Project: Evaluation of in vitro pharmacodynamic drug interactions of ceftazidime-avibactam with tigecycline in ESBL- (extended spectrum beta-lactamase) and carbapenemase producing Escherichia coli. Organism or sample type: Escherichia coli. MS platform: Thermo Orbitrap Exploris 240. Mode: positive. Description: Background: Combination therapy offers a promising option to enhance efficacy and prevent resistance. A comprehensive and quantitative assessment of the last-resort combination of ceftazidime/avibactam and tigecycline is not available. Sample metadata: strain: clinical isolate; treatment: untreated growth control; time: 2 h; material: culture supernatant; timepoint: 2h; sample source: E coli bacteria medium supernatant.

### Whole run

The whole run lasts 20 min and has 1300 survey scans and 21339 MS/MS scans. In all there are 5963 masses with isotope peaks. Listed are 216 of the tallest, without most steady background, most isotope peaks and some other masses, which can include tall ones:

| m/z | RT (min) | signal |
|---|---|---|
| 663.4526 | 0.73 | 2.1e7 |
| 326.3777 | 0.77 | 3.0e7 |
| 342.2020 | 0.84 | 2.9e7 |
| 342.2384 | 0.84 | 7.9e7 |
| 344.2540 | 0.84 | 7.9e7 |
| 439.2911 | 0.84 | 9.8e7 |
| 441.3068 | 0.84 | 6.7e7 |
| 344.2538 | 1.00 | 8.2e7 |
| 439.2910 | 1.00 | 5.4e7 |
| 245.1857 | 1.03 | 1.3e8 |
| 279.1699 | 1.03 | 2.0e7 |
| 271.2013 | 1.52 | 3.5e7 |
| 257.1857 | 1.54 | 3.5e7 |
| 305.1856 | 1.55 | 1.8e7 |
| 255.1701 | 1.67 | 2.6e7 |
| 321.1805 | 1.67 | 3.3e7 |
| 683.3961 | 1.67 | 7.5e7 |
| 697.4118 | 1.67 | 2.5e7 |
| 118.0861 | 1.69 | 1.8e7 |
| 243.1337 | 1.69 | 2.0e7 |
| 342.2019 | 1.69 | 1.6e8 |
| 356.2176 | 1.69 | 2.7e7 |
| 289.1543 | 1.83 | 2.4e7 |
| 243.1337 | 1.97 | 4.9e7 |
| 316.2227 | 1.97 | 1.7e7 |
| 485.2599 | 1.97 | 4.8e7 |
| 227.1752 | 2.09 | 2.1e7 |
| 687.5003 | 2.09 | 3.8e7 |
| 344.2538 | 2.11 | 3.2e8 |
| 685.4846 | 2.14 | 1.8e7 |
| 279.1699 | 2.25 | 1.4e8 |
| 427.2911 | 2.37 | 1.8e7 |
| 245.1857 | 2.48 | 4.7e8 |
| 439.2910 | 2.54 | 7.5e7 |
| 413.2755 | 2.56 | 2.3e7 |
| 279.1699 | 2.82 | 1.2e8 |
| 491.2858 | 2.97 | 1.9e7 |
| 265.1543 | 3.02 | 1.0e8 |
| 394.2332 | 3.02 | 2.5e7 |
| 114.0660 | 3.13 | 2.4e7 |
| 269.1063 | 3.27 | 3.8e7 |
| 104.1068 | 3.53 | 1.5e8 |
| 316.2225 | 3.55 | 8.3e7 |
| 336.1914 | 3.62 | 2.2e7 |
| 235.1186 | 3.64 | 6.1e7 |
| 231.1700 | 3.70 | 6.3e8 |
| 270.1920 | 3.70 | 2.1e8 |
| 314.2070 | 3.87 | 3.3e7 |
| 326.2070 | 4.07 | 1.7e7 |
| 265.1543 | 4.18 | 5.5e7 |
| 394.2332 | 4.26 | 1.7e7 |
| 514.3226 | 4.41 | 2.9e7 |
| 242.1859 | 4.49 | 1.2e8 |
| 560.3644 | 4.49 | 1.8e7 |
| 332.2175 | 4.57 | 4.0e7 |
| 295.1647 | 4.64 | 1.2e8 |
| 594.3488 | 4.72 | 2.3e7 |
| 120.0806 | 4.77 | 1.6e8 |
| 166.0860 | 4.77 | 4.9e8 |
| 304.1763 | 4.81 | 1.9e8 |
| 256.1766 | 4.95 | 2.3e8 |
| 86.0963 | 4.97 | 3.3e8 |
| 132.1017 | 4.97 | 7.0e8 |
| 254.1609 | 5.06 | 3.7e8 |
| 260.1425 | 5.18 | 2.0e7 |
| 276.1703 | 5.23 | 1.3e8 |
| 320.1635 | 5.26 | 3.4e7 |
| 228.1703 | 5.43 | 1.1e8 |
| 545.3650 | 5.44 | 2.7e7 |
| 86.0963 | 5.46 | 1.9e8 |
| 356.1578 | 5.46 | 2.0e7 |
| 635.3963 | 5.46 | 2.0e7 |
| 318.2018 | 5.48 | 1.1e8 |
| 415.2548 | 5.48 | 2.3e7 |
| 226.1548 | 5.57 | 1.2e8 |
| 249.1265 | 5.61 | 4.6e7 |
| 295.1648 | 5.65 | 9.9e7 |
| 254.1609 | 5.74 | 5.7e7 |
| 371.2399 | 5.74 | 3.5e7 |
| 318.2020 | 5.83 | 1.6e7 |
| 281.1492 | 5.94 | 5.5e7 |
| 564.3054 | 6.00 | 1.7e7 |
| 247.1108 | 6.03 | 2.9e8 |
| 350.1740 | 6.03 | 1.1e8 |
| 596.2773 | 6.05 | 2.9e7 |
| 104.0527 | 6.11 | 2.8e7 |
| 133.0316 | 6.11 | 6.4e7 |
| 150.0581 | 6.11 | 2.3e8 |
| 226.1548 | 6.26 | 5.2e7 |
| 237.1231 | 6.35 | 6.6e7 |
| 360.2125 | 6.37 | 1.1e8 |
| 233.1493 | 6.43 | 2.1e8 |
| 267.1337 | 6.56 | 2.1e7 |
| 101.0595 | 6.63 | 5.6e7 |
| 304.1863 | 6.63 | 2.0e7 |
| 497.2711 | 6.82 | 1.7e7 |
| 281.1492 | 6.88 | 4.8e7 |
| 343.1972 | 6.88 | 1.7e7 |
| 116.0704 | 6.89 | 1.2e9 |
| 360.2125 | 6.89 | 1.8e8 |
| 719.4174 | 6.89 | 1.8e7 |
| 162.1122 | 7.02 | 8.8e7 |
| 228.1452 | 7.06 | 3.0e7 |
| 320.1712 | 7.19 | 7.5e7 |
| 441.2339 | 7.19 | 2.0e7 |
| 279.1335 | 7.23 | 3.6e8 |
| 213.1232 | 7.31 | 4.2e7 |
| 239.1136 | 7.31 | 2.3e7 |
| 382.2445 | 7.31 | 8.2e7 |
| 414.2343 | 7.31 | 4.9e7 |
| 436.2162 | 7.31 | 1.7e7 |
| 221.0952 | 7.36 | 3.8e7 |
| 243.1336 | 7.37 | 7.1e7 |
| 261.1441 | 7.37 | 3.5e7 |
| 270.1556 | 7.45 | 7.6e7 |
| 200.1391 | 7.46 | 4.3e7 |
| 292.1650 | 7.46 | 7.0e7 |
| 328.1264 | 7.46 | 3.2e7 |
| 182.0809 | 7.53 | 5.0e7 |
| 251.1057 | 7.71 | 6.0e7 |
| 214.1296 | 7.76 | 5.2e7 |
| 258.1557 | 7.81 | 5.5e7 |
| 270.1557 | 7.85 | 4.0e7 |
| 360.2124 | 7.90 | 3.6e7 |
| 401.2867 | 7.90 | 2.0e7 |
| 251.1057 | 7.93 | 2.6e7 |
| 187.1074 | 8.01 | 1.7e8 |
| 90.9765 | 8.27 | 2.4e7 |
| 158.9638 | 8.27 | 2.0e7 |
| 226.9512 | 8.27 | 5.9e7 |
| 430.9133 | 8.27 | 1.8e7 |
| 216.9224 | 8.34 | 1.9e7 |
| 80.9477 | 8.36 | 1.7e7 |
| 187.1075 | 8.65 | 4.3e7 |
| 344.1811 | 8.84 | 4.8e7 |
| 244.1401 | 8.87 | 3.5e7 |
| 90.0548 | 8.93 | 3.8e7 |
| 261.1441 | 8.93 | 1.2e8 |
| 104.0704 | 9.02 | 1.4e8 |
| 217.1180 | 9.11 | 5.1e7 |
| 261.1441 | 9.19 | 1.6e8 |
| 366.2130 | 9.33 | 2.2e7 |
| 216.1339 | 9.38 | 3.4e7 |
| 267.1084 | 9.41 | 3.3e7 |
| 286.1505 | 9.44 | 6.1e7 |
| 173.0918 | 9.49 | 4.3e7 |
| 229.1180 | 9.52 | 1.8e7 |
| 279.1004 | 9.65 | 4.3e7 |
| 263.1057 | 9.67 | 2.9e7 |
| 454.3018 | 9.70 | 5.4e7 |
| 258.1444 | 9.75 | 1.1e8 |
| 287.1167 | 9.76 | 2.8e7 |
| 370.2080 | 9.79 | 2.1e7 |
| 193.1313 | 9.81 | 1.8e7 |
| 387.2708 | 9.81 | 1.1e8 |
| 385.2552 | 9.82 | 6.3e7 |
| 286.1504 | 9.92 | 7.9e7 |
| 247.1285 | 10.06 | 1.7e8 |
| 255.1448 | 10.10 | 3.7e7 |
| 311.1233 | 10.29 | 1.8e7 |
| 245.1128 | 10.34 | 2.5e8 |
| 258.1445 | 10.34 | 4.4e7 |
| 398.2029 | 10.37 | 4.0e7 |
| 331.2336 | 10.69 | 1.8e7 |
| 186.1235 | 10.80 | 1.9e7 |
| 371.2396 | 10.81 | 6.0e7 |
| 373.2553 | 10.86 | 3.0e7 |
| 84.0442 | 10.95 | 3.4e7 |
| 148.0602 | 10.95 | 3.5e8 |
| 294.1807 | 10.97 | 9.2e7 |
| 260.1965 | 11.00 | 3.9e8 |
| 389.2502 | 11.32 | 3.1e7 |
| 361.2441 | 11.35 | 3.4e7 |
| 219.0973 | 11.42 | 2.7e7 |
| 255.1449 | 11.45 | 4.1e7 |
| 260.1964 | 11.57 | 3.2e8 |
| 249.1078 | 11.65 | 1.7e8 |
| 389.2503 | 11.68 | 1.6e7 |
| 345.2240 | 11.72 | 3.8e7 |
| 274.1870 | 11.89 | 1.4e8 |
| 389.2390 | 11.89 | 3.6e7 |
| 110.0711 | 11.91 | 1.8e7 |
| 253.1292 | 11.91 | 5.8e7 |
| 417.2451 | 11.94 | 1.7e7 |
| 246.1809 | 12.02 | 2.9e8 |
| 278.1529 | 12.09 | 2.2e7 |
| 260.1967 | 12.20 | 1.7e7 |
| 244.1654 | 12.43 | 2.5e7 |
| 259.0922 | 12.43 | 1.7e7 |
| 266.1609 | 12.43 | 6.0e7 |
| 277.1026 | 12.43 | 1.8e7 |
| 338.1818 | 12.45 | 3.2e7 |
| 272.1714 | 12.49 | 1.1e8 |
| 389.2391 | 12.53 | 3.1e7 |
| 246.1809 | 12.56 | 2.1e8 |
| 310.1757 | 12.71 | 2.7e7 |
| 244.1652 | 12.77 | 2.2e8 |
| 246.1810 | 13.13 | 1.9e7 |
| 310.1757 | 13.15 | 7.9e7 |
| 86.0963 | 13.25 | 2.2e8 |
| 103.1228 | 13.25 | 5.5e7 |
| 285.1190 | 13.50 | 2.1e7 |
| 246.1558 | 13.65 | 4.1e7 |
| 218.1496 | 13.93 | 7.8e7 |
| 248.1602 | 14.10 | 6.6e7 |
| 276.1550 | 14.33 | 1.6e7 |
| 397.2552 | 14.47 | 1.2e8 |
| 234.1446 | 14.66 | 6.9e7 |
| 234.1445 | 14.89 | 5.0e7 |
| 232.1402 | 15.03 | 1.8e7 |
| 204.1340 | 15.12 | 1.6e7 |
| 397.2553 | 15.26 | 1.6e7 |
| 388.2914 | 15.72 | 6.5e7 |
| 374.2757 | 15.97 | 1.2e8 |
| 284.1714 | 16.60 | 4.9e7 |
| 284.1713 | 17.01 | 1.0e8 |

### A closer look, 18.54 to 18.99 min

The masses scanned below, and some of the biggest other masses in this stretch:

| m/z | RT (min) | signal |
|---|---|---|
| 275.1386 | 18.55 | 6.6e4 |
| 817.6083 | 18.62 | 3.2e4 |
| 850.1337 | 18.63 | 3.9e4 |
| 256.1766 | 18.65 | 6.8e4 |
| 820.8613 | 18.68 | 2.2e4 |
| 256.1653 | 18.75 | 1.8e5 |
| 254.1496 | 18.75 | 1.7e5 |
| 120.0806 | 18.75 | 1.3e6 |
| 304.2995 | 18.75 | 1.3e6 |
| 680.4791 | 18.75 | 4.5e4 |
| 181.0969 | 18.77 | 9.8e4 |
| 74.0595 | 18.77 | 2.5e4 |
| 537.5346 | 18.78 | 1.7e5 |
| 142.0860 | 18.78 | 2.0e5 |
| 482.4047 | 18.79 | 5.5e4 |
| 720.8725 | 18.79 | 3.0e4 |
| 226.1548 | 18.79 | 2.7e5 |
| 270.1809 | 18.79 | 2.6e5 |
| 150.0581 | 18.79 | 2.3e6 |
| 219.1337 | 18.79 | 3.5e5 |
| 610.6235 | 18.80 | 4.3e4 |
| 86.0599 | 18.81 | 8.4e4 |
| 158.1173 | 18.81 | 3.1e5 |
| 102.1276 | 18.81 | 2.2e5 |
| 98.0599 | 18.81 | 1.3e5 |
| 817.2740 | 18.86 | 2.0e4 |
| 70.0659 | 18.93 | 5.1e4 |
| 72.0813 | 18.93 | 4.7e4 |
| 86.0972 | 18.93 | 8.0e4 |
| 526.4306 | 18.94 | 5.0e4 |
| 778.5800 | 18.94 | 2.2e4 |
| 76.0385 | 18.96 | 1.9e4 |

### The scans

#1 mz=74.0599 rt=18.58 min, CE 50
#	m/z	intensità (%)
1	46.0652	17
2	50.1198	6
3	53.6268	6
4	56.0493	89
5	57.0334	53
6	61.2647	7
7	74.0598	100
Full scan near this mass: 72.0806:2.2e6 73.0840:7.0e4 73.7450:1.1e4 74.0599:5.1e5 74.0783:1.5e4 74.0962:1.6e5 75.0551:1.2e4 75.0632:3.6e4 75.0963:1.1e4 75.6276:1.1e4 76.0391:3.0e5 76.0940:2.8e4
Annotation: C3H8NO+; most likely C3H7NO as [M+H]+. No structure assigned.
Chance of each structure for C3H7NO [M+H]+: Aminoacetone, CC(=O)CN 0.39; Propanamide, CCC(N)=O 0.09; 2-aminoprop-2-en-1-ol, C=C(N)CO 0.03; none of these 0.49
Assigned peaks: 46.0652 C2H8N+ (CO lost); 56.0493 C3H6N+ (H2O lost); 57.0334 C3H5O+ (NH3 lost); 74.0598 C3H8NO+ precursor

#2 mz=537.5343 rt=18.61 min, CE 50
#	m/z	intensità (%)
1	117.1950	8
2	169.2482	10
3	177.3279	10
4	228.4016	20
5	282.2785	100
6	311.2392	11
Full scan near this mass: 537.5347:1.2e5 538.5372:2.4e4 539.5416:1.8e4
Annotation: [M+H]+ of C34H68N2O2; a weak lead is N-[2-(hexadecanoylamino)ethyl]hexadecanamide, CCCCCCCCCCCCCCCC(=O)NCCNC(=O)CCCCCCCCCCCCCCC or something close to it. Class: Fatty Acyls. This scan alone may not settle the call.
Assigned peaks: 282.2785 C18H36NO+

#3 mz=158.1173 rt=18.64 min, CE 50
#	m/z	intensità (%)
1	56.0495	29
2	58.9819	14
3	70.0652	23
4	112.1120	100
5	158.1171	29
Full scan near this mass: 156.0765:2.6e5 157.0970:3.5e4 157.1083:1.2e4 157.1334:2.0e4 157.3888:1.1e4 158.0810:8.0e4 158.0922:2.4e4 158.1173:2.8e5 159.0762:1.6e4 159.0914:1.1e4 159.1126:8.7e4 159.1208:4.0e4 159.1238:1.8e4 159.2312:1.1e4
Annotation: C8H16NO2+; most likely C8H15NO2 as [M+H]+. No structure assigned. Class: Carboxylic acids and derivatives.
Assigned peaks: 56.0495 C3H6N+ (C5H10O2 lost); 70.0652 C4H8N+ (C4H8O2 lost); 112.1120 C7H14N+ (CH2O2 lost); 158.1171 C8H16NO2+ precursor

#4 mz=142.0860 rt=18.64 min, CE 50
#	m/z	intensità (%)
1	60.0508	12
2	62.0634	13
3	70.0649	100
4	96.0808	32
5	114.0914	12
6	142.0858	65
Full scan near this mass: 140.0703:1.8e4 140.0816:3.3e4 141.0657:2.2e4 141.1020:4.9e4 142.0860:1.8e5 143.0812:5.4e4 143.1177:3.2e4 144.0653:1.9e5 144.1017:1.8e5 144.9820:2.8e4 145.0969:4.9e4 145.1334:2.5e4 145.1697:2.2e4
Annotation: Composition C7H12NO2+; not identified further.
Chance of each structure for C7H11NO2 [M+H]+: CC1OC(=O)C2CCCN12 0.18; none of these 0.82
Assigned peaks: 70.0649 C4H8N+ (C3H4O2 lost); 96.0808 C6H10N+ (CH2O2 lost); 114.0914 C6H12NO+ (CO lost); 142.0858 C7H12NO2+ precursor

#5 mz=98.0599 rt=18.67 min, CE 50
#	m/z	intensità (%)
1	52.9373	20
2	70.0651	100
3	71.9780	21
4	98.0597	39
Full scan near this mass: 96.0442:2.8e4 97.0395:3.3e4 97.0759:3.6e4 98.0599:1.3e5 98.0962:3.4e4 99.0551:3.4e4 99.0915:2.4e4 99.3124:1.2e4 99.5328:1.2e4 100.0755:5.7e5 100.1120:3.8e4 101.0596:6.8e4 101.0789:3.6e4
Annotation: Composition C5H8NO+; not identified further.
Chance of each structure for C5H9NO2 [M+H-H2O]+: Proline, O=C(O)C1CCCN1 0.14; none of these 0.86
Assigned peaks: 70.0651 C4H8N+ (CO lost); 98.0597 C5H8NO+ precursor

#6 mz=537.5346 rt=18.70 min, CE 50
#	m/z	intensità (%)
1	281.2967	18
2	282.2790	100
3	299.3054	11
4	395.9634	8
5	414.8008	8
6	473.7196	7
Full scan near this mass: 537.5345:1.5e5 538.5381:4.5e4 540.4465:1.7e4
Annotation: C34H69N2O2+; most likely C34H68N2O2 as [M+H]+. No structure assigned.
Chance of each structure for C34H68N2O2 [M+H]+: N-[2-(hexadecanoylamino)ethyl]hexadecanamide, CCCCCCCCCCCCCCCC(=O)NCCNC(=O)CCCCCCCCCCCCCCC 0.55; 2-hexyl-N-[2-(2-hexyldecanoylamino)ethyl]decanamide, CCCCCCCCC(CCCCCC)C(=O)NCCNC(=O)C(CCCCCC)CCCCCCCC 0.04; none of these 0.41
Assigned peaks: 282.2790 C18H36NO+; 299.3054 C18H39N2O+

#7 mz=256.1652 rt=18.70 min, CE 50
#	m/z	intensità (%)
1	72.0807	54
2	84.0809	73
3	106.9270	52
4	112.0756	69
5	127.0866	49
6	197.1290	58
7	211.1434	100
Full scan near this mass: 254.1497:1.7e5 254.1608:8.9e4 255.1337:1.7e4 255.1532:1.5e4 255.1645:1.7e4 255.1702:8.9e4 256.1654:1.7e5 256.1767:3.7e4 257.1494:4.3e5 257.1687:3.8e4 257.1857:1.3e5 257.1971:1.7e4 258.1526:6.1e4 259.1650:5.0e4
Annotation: Composition C12H22N3O3+; not identified further.
Assigned peaks: 72.0807 C4H10N+ (C8H12N2O3 lost); 84.0809 C5H10N+ (C7H12N2O3 lost); 112.0756 C6H10NO+ (C6H12N2O2 lost); 127.0866 C6H11N2O+ (C6H11NO2 lost); 197.1290 C10H17N2O2+ (C2H5NO lost); 211.1434 C11H19N2O2+ (CH3NO lost)

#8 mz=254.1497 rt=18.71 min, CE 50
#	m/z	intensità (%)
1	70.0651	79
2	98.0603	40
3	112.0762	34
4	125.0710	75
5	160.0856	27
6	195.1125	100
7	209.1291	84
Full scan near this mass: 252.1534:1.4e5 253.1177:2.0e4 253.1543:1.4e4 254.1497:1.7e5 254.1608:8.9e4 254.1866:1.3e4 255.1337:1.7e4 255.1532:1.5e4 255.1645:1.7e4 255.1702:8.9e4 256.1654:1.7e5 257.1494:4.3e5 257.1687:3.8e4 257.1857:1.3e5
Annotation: Composition C12H20N3O3+; not identified further. Class: Carboxylic acids and derivatives.
Assigned peaks: 70.0651 C4H8N+ (C8H12N2O3 lost); 98.0603 C5H8NO+ (C7H12N2O2 lost); 112.0762 C6H10NO+ (C6H10N2O2 lost); 125.0710 C6H9N2O+ (C6H11NO2 lost); 195.1125 C10H15N2O2+ (C2H5NO lost); 209.1291 C11H17N2O2+ (CH3NO lost)

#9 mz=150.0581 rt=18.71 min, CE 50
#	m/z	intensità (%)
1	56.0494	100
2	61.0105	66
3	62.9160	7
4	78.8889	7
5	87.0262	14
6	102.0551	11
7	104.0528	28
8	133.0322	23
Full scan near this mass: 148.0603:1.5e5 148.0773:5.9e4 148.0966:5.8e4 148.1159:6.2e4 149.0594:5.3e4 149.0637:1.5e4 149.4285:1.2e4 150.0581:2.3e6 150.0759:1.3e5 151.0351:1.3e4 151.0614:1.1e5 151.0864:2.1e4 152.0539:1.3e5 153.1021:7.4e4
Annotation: Methionine, C5H11NO2S, [M+H]+, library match (level 2). SMILES CSCCC(N)C(=O)O.
Assigned peaks: 56.0494 C3H6N+ (C2H6O2S lost); 61.0105 C2H5S+ (C3H7NO2 lost); 87.0262 C4H7S+ (CH5NO2 lost); 102.0551 C4H8NO2+ (CH4S lost); 104.0528 C4H10NS+ (CH2O2 lost); 133.0322 C5H9O2S+ (NH3 lost)

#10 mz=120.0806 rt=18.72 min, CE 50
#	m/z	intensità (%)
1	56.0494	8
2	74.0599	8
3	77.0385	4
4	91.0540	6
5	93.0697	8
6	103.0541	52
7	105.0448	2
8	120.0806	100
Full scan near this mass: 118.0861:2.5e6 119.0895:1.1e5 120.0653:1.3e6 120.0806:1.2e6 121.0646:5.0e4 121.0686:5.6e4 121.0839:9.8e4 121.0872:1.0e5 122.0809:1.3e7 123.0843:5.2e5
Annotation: Composition C8H10N+; not identified further. May be an in-source fragment.
Assigned peaks: 56.0494 C3H6N+ (C5H4 lost); 77.0385 C6H5+ (C2H5N lost); 91.0540 C7H7+ (CH3N lost); 93.0697 C7H9+ (HCN lost); 103.0541 C8H7+ (NH3 lost); 120.0806 C8H10N+ precursor

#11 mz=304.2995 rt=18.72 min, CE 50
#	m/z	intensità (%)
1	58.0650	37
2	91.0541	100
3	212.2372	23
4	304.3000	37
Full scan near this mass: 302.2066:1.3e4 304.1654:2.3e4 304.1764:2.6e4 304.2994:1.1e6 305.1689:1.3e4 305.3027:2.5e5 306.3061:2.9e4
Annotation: Benzododecinium, CCCCCCCCCCCC[N+](C)(C)Cc1ccccc1 or a close isomer (C21H38N, [M]+).
Assigned peaks: 58.0650 C3H8N+; 91.0541 C7H7+; 212.2372 C14H30N+ (C7H8 lost); 304.3000 C21H38N+ precursor

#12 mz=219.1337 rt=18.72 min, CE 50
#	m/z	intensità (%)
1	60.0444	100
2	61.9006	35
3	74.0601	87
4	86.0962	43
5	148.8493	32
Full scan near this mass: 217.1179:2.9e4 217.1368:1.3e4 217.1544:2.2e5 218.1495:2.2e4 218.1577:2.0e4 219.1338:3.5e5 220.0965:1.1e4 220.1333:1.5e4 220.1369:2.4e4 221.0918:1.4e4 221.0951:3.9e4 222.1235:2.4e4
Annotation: C9H19N2O4+; most likely C9H18N2O4 as [M+H]+. No structure assigned. Class: Carboxylic acids and derivatives.
Assigned peaks: 60.0444 C2H6NO+ (C7H13NO3 lost); 74.0601 C3H8NO+ (C6H11NO3 lost); 86.0962 C5H12N+ (C4H7NO4 lost)

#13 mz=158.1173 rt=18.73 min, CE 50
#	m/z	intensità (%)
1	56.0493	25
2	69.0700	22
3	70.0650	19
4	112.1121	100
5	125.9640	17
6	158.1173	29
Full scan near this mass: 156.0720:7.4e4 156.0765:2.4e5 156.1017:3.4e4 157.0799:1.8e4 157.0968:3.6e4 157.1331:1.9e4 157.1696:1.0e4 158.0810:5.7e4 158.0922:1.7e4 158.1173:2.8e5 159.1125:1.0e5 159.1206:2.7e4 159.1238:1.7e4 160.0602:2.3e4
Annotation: C8H16NO2+; most likely C8H15NO2 as [M+H]+. No structure assigned. Class: Carboxylic acids and derivatives.
Assigned peaks: 56.0493 C3H6N+ (C5H10O2 lost); 69.0700 C5H9+ (C3H7NO2 lost); 70.0650 C4H8N+ (C4H8O2 lost); 112.1121 C7H14N+ (CH2O2 lost); 158.1173 C8H16NO2+ precursor

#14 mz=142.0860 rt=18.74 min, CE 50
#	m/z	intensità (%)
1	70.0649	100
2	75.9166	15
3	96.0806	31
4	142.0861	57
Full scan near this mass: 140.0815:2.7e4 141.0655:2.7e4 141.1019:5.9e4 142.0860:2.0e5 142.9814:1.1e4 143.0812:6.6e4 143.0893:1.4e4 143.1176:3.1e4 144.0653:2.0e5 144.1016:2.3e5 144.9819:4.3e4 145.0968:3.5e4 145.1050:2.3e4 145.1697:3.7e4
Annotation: Composition C7H12NO2+; not identified further.
Assigned peaks: 70.0649 C4H8N+ (C3H4O2 lost); 96.0806 C6H10N+ (CH2O2 lost); 142.0861 C7H12NO2+ precursor

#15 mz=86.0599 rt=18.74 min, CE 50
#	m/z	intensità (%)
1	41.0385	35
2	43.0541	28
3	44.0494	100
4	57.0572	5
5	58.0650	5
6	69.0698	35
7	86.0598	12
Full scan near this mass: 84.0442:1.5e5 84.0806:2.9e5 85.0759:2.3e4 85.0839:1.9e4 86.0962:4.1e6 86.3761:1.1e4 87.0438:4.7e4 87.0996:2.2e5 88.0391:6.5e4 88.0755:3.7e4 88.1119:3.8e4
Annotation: C4H8NO+; most likely C4H7NO as [M+H]+. No structure assigned.
Chance of each structure for C4H7NO [M+H]+: pyrrolidin-3-one, O=C1CCNC1 0.10; 2-methylazetidin-3-one, CC1NCC1=O 0.03; none of these 0.87
Assigned peaks: 41.0385 C3H5+ (CH3NO lost); 43.0541 C3H7+ (HNCO lost); 44.0494 C2H6N+ (C2H2O lost); 58.0650 C3H8N+ (CO lost); 86.0598 C4H8NO+ precursor

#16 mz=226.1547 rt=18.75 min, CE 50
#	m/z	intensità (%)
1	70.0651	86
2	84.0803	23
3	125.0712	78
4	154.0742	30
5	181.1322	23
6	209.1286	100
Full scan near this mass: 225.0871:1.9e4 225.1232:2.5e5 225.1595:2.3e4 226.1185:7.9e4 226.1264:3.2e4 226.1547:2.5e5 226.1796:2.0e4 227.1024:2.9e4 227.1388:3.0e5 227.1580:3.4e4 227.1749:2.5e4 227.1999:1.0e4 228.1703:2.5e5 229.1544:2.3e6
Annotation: C11H20N3O2+; most likely C11H19N3O2 as [M+H]+. No structure assigned. Class: Carboxylic acids and derivatives.
Assigned peaks: 70.0651 C4H8N+ (C7H12N2O2 lost); 84.0803 C5H10N+ (C6H10N2O2 lost); 125.0712 C6H9N2O+ (C5H11NO lost); 154.0742 C7H10N2O2+•; 209.1286 C11H17N2O2+ (NH3 lost)

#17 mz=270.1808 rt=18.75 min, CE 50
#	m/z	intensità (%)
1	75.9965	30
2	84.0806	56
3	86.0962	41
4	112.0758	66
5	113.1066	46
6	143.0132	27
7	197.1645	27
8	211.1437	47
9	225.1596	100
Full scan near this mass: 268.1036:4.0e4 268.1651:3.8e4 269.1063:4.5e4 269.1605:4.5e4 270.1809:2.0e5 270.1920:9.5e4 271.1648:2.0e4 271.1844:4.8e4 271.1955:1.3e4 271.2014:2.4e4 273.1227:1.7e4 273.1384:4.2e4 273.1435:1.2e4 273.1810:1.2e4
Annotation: Composition C13H24N3O3+; not identified further. Class: Carboxylic acids and derivatives.
Assigned peaks: 84.0806 C5H10N+ (C8H14N2O3 lost); 86.0962 C5H12N+ (C8H12N2O3 lost); 112.0758 C6H10NO+ (C7H14N2O2 lost); 113.1066 C6H13N2+ (C7H11NO3 lost); 197.1645 C11H21N2O+ (C2H3NO2 lost); 211.1437 C11H19N2O2+ (C2H5NO lost); 225.1596 C12H21N2O2+ (CH3NO lost)

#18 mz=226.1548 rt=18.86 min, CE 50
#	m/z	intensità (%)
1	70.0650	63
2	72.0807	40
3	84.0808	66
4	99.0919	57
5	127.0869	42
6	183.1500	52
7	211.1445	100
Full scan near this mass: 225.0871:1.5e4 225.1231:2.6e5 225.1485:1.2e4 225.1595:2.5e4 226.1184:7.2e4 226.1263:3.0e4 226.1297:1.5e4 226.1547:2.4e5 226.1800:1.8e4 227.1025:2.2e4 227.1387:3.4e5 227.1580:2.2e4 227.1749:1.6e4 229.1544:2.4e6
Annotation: Composition C11H20N3O2+; not identified further.
Assigned peaks: 70.0650 C4H8N+ (C7H12N2O2 lost); 72.0807 C4H10N+ (C7H10N2O2 lost); 84.0808 C5H10N+ (C6H10N2O2 lost); 99.0919 C5H11N2+ (C6H9NO2 lost); 127.0869 C6H11N2O+ (C5H9NO lost)

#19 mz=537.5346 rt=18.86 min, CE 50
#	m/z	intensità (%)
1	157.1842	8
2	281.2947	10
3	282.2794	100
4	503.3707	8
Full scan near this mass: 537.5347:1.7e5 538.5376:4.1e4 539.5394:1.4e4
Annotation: [M+H]+ of C34H68N2O2; a weak lead is N-[2-(hexadecanoylamino)ethyl]hexadecanamide, CCCCCCCCCCCCCCCC(=O)NCCNC(=O)CCCCCCCCCCCCCCC or something close to it. Class: Fatty Acyls.
Assigned peaks: 281.2947 C18H37N2+; 282.2794 C18H36NO+

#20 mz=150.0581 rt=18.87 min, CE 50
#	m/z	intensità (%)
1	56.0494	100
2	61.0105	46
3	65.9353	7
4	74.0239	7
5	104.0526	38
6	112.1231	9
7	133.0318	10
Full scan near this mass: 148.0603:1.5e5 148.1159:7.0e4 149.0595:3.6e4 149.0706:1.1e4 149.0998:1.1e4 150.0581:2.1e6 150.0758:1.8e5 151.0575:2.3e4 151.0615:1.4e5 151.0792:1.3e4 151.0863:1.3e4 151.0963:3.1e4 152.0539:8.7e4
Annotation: [M+H]+ of C5H11NO2S, probably Methionine, CSCCC(N)C(=O)O. Class: Carboxylic acids and derivatives.
Chance of each structure for C5H11NO2S [M+H]+: Methionine, CSCCC(N)C(=O)O 0.90; none of these 0.10
Assigned peaks: 56.0494 C3H6N+ (C2H6O2S lost); 61.0105 C2H5S+ (C3H7NO2 lost); 74.0239 C2H4NO2+ (C3H8S lost); 104.0526 C4H10NS+ (CH2O2 lost); 133.0318 C5H9O2S+ (NH3 lost)

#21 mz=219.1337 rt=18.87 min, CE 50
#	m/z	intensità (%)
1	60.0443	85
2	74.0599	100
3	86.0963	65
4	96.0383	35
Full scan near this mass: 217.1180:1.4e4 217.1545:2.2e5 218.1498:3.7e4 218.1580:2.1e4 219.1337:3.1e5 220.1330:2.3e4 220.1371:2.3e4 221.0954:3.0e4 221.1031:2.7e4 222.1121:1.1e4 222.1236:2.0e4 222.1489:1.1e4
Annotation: [M+H]+ of C9H18N2O4; a weak lead is Leu-Ser, CC(C)CC(N)C(=O)NC(CO)C(=O)O or something close to it. Class: Carboxylic acids and derivatives.
Assigned peaks: 60.0443 C2H6NO+ (C7H13NO3 lost); 74.0599 C3H8NO+ (C6H11NO3 lost); 86.0963 C5H12N+ (C4H7NO4 lost)

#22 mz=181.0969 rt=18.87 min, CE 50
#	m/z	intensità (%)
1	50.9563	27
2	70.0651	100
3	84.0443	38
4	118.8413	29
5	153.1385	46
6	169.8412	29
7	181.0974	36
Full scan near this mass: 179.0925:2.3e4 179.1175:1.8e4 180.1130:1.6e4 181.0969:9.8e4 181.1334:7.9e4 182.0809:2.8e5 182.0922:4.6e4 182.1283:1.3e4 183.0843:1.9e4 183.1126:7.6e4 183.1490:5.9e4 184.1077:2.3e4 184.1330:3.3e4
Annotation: Composition C9H13N2O2+; not identified further. This scan alone may not settle the call.
Assigned peaks: 70.0651 C4H8N+ (C5H5NO2 lost); 84.0443 C4H6NO+ (C5H7NO lost); 181.0974 C9H13N2O2+ precursor

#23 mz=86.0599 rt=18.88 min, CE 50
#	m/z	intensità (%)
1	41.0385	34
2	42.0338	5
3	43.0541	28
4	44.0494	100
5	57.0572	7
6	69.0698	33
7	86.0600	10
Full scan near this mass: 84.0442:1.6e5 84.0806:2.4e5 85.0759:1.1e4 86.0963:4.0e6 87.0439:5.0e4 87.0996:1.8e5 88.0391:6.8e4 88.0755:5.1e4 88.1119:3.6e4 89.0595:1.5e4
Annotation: C4H8NO+; most likely C4H7NO as [M+H]+. No structure assigned. The spectrum may be mixed.
Chance of each structure for C4H7NO [M+H]+: pyrrolidin-3-one, O=C1CCNC1 0.10; 2-methylazetidin-3-one, CC1NCC1=O 0.03; none of these 0.87
Assigned peaks: 41.0385 C3H5+ (CH3NO lost); 42.0338 C2H4N+ (C2H4O lost); 43.0541 C3H7+ (HNCO lost); 44.0494 C2H6N+ (C2H2O lost); 86.0600 C4H8NO+ precursor

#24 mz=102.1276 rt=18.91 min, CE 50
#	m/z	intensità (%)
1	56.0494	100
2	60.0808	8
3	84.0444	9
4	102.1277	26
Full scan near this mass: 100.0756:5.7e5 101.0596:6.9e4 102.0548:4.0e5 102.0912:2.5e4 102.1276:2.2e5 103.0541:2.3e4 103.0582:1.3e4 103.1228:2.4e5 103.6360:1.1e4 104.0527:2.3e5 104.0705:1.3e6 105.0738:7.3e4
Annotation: Composition C6H16N+; not identified further. The spectrum may be mixed.

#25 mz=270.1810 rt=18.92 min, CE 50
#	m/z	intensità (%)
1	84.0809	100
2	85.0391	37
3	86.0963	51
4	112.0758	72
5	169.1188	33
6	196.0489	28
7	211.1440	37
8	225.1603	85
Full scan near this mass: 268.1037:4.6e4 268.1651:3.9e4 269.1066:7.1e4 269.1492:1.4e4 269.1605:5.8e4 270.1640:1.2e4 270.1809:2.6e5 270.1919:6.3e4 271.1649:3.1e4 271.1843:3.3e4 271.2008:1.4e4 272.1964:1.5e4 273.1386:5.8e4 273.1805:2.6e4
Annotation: Tentative composition C13H24N3O3+.
Assigned peaks: 84.0809 C5H10N+ (C8H14N2O3 lost); 85.0391 C3H5N2O+ (C10H19NO2 lost); 86.0963 C5H12N+ (C8H12N2O3 lost); 112.0758 C6H10NO+ (C7H14N2O2 lost); 211.1440 C11H19N2O2+ (C2H5NO lost); 225.1603 C12H21N2O2+ (CH3NO lost)

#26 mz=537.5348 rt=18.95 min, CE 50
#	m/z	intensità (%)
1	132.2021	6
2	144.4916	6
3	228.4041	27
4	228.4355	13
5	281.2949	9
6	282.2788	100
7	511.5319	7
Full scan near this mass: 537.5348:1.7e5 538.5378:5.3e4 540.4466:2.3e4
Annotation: C34H69N2O2+; most likely C34H68N2O2 as [M+H]+. No structure assigned. Class: Fatty Acyls.
Chance of each structure for C34H68N2O2 [M+H]+: N-[2-(hexadecanoylamino)ethyl]hexadecanamide, CCCCCCCCCCCCCCCC(=O)NCCNC(=O)CCCCCCCCCCCCCCC 0.48; 2-hexyl-N-[2-(2-hexyldecanoylamino)ethyl]decanamide, CCCCCCCCC(CCCCCC)C(=O)NCCNC(=O)C(CCCCCC)CCCCCCCC 0.06; none of these 0.46
Assigned peaks: 281.2949 C18H37N2+; 282.2788 C18H36NO+

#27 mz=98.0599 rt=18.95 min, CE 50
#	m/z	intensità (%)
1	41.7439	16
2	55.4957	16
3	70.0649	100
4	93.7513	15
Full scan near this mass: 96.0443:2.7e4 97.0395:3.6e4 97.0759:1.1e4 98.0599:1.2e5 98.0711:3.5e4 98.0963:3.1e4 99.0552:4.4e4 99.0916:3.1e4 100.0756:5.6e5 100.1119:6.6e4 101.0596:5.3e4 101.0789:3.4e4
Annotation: Composition C5H8NO+; not identified further. This scan alone may not settle the call.
Assigned peaks: 70.0649 C4H8N+ (CO lost)

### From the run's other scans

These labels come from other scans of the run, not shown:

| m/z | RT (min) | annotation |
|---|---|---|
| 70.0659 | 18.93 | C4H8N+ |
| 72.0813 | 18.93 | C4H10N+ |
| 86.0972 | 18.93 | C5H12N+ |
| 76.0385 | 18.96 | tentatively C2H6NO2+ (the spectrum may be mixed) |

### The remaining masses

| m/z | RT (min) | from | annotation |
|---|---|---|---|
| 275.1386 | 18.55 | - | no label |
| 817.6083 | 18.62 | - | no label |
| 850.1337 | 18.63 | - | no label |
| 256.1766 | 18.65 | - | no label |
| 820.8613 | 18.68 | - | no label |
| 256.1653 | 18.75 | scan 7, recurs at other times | C12H22N3O3+ (perhaps background, or a peak's tail) |
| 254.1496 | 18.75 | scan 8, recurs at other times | C12H20N3O3+ (perhaps background, or a peak's tail) |
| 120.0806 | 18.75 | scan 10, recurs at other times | C8H10N+ (perhaps background, or a peak's tail) |
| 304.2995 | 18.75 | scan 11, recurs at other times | Benzododecinium or an isomer, C21H38N [M]+, usually a lab contaminant (perhaps background, or a peak's tail) |
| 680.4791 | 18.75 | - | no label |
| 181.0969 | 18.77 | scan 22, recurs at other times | probably C9H13N2O2+ (perhaps background, or a peak's tail) |
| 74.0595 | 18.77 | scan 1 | probably C3H7NO [M+H]+ |
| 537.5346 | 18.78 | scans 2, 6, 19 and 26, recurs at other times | tentatively N-[2-(hexadecanoylamino)ethyl]hexadecanamide or an isomer, C34H68N2O2 [M+H]+, usually a lab contaminant (perhaps background, or a peak's tail) |
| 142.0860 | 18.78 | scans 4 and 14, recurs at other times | C7H12NO2+ (perhaps background, or a peak's tail) |
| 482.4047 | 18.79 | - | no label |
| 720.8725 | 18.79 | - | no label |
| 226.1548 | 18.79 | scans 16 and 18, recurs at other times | probably C11H19N3O2 [M+H]+ (perhaps background, or a peak's tail) |
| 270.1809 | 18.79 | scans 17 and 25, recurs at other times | C13H24N3O3+ (perhaps background, or a peak's tail) |
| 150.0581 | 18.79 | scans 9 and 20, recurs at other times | putatively Methionine, C5H11NO2S [M+H]+ (perhaps background, or a peak's tail) |
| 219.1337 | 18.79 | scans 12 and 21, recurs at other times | tentatively Leu-Ser or an isomer, C9H18N2O4 [M+H]+ (perhaps background, or a peak's tail) |
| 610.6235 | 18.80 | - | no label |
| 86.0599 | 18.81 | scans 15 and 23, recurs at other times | probably C4H7NO [M+H]+ (perhaps background, or a peak's tail) |
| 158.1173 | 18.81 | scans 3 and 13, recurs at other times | probably C8H15NO2 [M+H]+ (perhaps background, or a peak's tail) |
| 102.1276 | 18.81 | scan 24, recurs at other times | probably C6H16N+ (the spectrum may be mixed) (perhaps background, or a peak's tail) |
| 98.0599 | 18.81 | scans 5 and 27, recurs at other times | C5H8NO+ (perhaps background, or a peak's tail) |
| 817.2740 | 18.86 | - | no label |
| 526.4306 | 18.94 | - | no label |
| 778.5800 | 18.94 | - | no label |